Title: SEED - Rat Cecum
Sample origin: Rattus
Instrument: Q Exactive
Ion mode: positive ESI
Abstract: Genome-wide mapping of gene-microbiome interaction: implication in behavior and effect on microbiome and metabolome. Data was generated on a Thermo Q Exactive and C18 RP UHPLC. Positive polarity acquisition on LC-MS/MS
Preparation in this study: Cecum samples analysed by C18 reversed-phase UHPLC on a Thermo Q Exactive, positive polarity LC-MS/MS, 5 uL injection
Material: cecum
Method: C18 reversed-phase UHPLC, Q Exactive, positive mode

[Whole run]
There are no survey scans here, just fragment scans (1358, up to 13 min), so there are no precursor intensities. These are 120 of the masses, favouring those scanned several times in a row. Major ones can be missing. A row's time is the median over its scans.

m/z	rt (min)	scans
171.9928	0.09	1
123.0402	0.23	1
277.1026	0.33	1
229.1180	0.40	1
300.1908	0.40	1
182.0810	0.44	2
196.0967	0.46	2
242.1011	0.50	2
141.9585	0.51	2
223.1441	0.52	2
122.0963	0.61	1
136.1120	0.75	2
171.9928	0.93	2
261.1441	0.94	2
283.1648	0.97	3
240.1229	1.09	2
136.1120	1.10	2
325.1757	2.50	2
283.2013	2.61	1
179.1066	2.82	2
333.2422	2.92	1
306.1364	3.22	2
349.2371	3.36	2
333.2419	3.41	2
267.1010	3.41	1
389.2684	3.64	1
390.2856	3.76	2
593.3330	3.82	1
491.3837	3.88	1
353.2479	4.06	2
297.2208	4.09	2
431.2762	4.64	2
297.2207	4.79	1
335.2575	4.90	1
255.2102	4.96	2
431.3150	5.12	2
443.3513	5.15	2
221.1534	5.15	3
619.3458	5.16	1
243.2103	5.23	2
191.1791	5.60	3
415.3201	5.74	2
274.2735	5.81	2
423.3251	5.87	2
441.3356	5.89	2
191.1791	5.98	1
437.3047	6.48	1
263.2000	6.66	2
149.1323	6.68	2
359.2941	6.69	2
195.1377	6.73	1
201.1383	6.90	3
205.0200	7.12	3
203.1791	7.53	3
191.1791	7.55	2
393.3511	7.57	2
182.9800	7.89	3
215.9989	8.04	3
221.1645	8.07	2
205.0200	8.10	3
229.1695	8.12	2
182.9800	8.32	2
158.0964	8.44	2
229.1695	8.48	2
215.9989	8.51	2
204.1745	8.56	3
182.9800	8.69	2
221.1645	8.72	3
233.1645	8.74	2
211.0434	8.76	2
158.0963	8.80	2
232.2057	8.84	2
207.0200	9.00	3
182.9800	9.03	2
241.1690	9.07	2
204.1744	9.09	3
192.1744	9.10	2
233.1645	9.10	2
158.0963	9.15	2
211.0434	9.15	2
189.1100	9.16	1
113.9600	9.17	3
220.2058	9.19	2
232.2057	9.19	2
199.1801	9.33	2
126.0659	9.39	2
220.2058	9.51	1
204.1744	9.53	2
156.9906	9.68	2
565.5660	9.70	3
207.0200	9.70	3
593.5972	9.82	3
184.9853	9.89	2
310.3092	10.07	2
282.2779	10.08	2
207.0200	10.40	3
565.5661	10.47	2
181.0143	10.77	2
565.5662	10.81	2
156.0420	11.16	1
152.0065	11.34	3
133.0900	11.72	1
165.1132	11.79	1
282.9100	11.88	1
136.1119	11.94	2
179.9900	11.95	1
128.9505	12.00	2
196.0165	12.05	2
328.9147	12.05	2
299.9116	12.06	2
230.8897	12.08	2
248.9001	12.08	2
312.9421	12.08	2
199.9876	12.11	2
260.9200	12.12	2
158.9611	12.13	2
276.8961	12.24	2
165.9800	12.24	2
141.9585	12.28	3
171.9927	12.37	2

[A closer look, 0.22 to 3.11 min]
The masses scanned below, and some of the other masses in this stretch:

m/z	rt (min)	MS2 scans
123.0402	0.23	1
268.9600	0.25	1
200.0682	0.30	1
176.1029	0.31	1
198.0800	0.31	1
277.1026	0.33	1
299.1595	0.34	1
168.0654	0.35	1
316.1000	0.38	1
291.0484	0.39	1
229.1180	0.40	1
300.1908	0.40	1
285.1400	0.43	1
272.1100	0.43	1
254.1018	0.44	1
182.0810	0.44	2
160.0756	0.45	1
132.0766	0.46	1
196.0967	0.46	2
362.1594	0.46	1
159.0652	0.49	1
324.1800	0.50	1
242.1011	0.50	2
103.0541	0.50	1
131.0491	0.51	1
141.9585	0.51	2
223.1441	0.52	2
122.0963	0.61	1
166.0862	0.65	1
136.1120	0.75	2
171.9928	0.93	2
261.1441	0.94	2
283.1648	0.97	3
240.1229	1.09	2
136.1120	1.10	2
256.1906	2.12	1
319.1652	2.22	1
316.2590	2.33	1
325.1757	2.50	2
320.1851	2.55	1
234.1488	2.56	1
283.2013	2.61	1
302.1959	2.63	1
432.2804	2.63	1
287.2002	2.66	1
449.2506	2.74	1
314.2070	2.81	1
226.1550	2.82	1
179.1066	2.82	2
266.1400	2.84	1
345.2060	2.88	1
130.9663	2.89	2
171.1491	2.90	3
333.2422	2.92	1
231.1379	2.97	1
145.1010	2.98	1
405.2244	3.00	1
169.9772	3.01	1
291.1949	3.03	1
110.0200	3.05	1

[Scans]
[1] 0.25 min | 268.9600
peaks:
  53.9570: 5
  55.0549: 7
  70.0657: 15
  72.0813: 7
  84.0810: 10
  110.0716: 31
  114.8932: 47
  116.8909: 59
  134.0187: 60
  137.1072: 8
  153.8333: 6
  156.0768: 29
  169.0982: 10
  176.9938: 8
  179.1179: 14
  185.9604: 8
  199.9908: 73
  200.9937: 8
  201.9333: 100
No annotation.

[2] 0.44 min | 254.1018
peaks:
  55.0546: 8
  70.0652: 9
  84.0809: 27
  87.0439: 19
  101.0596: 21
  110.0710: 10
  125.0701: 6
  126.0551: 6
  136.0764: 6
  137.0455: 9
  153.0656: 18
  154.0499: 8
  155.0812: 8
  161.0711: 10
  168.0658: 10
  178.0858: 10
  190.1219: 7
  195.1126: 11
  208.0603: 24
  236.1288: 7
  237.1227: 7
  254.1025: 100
Ion C12H16NO5+, likely [M+H]+ of C12H15NO5; structure open. This scan alone may not settle the call.
Assigned peaks:
- 254.1025 C12H16NO5+ precursor
- 208.0603 C10H10NO4+ (loss of C2H6O)
- 178.0858 C10H12NO2+ (loss of C2H4O3)
- 168.0658 C8H10NO3+ (loss of C4H6O2)
- 154.0499 C7H8NO3+
- 136.0764 C8H10NO+
- 126.0551 C6H8NO2+
- 101.0596 C5H9O2+
- 87.0439 C4H7O2+
- 84.0809 C5H10N+
- 70.0652 C4H8N+
- 55.0546 C4H7+

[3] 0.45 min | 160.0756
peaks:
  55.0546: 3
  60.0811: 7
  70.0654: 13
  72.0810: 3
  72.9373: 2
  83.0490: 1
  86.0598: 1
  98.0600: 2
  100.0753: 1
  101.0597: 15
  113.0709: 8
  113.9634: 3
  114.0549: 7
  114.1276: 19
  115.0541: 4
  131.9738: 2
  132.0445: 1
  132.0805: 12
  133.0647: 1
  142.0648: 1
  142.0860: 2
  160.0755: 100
Ion C10H10NO+, likely [M+H]+ of C10H9NO; structure open.

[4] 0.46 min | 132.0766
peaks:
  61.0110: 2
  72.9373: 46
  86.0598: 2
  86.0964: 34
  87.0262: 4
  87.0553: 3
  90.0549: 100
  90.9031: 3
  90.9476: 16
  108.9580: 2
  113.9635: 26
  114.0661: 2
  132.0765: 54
[M+H]+ of C4H9N3O2, probably Creatine, CN(CC(=O)O)C(=N)N.

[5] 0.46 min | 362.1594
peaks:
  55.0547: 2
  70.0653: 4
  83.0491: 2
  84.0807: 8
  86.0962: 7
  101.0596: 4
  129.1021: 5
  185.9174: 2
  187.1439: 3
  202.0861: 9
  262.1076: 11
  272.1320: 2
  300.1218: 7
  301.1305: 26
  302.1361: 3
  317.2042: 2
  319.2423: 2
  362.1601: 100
Candidate ion formulas, none certain: C19H24NO6+, score 0.83. If C19H24NO6+: assigned product ions: 262.1076 C14H16NO4+, 202.0861 C12H12NO2+, 101.0596 C5H9O2+, 83.0491 C5H7O+, 55.0547 C4H7+.

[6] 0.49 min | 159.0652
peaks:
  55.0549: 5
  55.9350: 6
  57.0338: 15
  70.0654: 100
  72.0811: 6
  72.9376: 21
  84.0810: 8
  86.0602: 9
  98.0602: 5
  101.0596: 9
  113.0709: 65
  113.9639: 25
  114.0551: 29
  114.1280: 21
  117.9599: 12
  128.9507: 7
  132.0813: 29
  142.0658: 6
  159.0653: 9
By mass alone: 114.0551 C5H8NO2+, 113.0709 C5H9N2O+, 101.0596 C5H9O2+, 98.0602 C5H8NO+, 86.0602 C4H8NO+, 57.0338 C3H5O+.

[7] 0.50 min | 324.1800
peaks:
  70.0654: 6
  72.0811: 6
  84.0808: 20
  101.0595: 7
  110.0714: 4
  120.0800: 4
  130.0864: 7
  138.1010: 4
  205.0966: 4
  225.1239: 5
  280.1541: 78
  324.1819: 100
Candidate ion formulas, none certain: C17H26NO5+, score 0.85. If C17H26NO5+: peaks explained: 280.1541 C15H22NO4+, 130.0864 C6H12NO2+, 120.0800 C8H10N+, 101.0595 C5H9O2+, 84.0808 C5H10N+, 72.0811 C4H10N+, 70.0654 C4H8N+.

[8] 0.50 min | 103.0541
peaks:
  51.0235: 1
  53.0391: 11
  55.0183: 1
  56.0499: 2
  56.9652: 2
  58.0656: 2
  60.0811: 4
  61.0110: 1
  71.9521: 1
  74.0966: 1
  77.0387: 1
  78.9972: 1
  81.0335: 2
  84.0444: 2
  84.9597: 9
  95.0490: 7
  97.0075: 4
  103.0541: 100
The ion is C8H7+. This scan alone may not settle the call.

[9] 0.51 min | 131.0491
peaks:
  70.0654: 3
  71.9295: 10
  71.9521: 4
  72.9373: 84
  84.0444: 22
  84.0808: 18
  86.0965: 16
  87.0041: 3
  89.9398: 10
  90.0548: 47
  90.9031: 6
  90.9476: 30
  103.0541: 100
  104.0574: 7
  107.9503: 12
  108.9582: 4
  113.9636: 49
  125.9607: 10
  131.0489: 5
Losses from the precursor: CO to 103.0541. By mass alone: 103.0541 C8H7+, 84.0808 C5H10N+. Possible markers: 84.0808 (lysine or pipecolate immonium).

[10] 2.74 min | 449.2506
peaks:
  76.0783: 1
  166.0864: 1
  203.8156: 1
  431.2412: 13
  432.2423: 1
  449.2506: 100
Ion formula probably C23H38NaO7+.
Assigned peaks:
- 449.2506 C23H38NaO7+ precursor
- 431.2412 C23H36NaO6+ (loss of H2O)

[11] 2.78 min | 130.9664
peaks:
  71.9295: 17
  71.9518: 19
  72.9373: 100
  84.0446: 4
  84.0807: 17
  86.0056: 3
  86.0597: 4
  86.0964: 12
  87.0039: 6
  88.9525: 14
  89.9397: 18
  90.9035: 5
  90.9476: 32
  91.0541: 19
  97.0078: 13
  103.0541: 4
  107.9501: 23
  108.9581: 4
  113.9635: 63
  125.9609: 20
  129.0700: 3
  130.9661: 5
Likely inorganic or metal-containing ion.

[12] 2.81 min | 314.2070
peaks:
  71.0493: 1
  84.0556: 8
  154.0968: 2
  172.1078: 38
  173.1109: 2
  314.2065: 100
[M+H]+ of C15H27N3O4; best candidate, uncertain: CC(C)=CCCC(C(=O)O)C1CN(CC(O)CCO)C(=N)N1.
Candidates for C15H27N3O4 [M+H]+, with the chance of each:
- 0.55 CC(C)=CCCC(C(=O)O)C1CN(CC(O)CCO)C(=N)N1
- 0.45 not listed
Assigned peaks:
- 314.2065 C15H28N3O4+ precursor
- 172.1078 C7H14N3O2+
- 154.0968 C7H12N3O+
- 84.0556 C3H6N3+

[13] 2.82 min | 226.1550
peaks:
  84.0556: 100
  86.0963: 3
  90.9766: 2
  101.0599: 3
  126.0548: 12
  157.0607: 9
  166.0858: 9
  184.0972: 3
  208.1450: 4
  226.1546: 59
Ion C11H20N3O2+, likely [M+H]+ of C11H19N3O2; structure open. This scan alone may not settle the call.
Assigned peaks:
- 226.1546 C11H20N3O2+ precursor
- 208.1450 C11H18N3O+ (loss of H2O)
- 166.0858 C9H12NO2+ (loss of C2H8N2)
- 126.0548 C6H8NO2+
- 84.0556 C3H6N3+

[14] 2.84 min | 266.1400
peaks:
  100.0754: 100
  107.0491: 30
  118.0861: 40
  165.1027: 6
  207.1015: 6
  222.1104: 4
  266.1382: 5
By mass alone: 118.0861 C5H12NO2+, 107.0491 C7H7O+, 100.0754 C5H10NO+.

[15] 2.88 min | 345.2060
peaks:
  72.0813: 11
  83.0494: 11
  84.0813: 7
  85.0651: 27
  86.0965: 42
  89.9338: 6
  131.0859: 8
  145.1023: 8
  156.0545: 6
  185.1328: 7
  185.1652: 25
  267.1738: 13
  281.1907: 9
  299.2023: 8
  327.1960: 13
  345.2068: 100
Losses from the precursor: H2O to 327.1960, CH2O2 + H2O to 281.1907. By mass alone: 131.0859 C10H11+, 86.0965 C5H12N+, 85.0651 C5H9O+, 84.0813 C5H10N+, 83.0494 C5H7O+, 72.0813 C4H10N+. Possible markers: 86.0965 (leucine or isoleucine immonium), 84.0813 (lysine or pipecolate immonium).

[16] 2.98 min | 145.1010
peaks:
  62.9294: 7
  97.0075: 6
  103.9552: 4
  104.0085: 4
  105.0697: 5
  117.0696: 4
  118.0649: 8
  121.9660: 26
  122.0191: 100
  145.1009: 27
Ion formula probably C11H13+. Possibly formed in the source. Some main peaks are unassigned, so the spectrum may be mixed.

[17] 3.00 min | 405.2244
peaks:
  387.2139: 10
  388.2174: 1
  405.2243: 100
Ion C21H34NaO6+, likely [M+Na]+ of C21H34O6; structure open.
Candidates for C21H34O6 [M+Na]+, with the chance of each:
- 0.16 Sarcostin, CC(O)C1(O)CCC2(O)C3(O)CC=C4CC(O)CCC4(C)C3CC(O)C12C
- 0.03 CC(O)C1(O)CCC2(O)C3CC=C4CC(O)CCC4(C)C3C(O)C2(O)C1C
- 0.81 not listed
Assigned peaks:
- 405.2243 C21H34NaO6+ precursor
- 387.2139 C21H32NaO5+ (loss of H2O)

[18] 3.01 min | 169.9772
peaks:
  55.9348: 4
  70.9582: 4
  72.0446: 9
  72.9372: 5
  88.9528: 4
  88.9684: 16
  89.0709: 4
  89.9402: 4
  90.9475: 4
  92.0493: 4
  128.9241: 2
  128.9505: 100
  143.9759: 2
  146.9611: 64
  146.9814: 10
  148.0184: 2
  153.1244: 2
Likely inorganic or metal-containing ion.

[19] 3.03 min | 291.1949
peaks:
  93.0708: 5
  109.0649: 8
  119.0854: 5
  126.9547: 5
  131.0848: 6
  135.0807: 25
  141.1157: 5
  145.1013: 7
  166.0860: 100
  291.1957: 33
Ion formula probably C18H27O3+. Some main peaks are unassigned, so the spectrum may be mixed.

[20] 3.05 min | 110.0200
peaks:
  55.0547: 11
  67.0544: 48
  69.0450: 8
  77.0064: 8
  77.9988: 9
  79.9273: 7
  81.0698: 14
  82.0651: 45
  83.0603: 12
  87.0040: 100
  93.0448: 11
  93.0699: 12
Likely inorganic or metal-containing ion. This scan alone may not settle the call.

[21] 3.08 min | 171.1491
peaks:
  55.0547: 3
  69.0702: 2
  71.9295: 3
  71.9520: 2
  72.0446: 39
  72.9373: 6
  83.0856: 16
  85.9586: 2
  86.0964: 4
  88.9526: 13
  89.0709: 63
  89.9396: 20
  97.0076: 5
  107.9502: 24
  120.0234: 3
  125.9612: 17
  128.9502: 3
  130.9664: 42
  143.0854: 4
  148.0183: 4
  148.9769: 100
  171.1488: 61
Ion formula probably C9H19N2O+. Some main peaks are unassigned, so the spectrum may be mixed.

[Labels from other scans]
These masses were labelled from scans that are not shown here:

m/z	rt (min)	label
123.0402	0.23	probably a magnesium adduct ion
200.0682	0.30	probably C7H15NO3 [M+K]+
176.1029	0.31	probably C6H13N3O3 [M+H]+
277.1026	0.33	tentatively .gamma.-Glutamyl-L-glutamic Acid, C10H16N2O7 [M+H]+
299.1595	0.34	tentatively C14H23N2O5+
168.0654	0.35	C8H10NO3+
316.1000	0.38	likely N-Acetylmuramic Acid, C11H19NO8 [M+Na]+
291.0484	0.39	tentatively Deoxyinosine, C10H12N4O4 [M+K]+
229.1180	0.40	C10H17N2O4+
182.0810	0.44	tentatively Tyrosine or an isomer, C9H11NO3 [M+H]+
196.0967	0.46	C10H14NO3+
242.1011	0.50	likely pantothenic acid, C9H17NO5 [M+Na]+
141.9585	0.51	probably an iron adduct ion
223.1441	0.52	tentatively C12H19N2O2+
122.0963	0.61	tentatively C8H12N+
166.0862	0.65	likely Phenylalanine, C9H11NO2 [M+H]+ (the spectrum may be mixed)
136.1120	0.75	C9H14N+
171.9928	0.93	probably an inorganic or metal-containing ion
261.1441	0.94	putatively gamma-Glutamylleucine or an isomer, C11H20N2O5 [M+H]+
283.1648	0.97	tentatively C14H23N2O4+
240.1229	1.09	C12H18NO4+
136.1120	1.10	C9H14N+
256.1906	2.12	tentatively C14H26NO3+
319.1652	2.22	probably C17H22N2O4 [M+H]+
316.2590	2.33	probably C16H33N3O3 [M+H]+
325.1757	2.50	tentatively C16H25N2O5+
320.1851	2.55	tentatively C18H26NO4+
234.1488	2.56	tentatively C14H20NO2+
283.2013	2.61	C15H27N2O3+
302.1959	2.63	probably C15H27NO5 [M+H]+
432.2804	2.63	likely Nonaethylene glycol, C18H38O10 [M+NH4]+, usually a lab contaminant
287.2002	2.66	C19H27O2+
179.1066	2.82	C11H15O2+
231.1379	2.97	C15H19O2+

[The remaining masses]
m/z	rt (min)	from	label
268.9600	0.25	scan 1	no label
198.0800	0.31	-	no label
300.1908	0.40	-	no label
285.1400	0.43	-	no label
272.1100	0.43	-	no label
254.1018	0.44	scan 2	probably C12H15NO5 [M+H]+
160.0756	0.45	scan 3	probably C10H9NO [M+H]+
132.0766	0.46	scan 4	likely Creatine, C4H9N3O2 [M+H]+
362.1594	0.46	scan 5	no label
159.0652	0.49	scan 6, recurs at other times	no label (perhaps background, or a peak's tail)
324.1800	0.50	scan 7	no label
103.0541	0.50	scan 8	probably C8H7+
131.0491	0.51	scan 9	no label
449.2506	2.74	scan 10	tentatively C23H38NaO7+
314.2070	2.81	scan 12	tentatively CC(C)=CCCC(C(=O)O)C1CN(CC(O)CCO)C(=N)N1, C15H27N3O4 [M+H]+
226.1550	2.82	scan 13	probably C11H19N3O2 [M+H]+
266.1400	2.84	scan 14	no label
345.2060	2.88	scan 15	no label
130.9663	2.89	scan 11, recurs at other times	probably an inorganic or metal-containing ion (perhaps background, or a peak's tail)
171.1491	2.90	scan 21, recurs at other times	tentatively C9H19N2O+ (the spectrum may be mixed) (perhaps background, or a peak's tail)
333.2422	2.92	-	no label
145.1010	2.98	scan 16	tentatively C11H13+ (the spectrum may be mixed)
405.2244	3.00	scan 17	probably C21H34O6 [M+Na]+
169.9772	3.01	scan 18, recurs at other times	probably an inorganic or metal-containing ion (perhaps background, or a peak's tail)
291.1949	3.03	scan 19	tentatively C18H27O3+ (the spectrum may be mixed)
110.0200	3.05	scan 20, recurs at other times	probably an inorganic or metal-containing ion (perhaps background, or a peak's tail)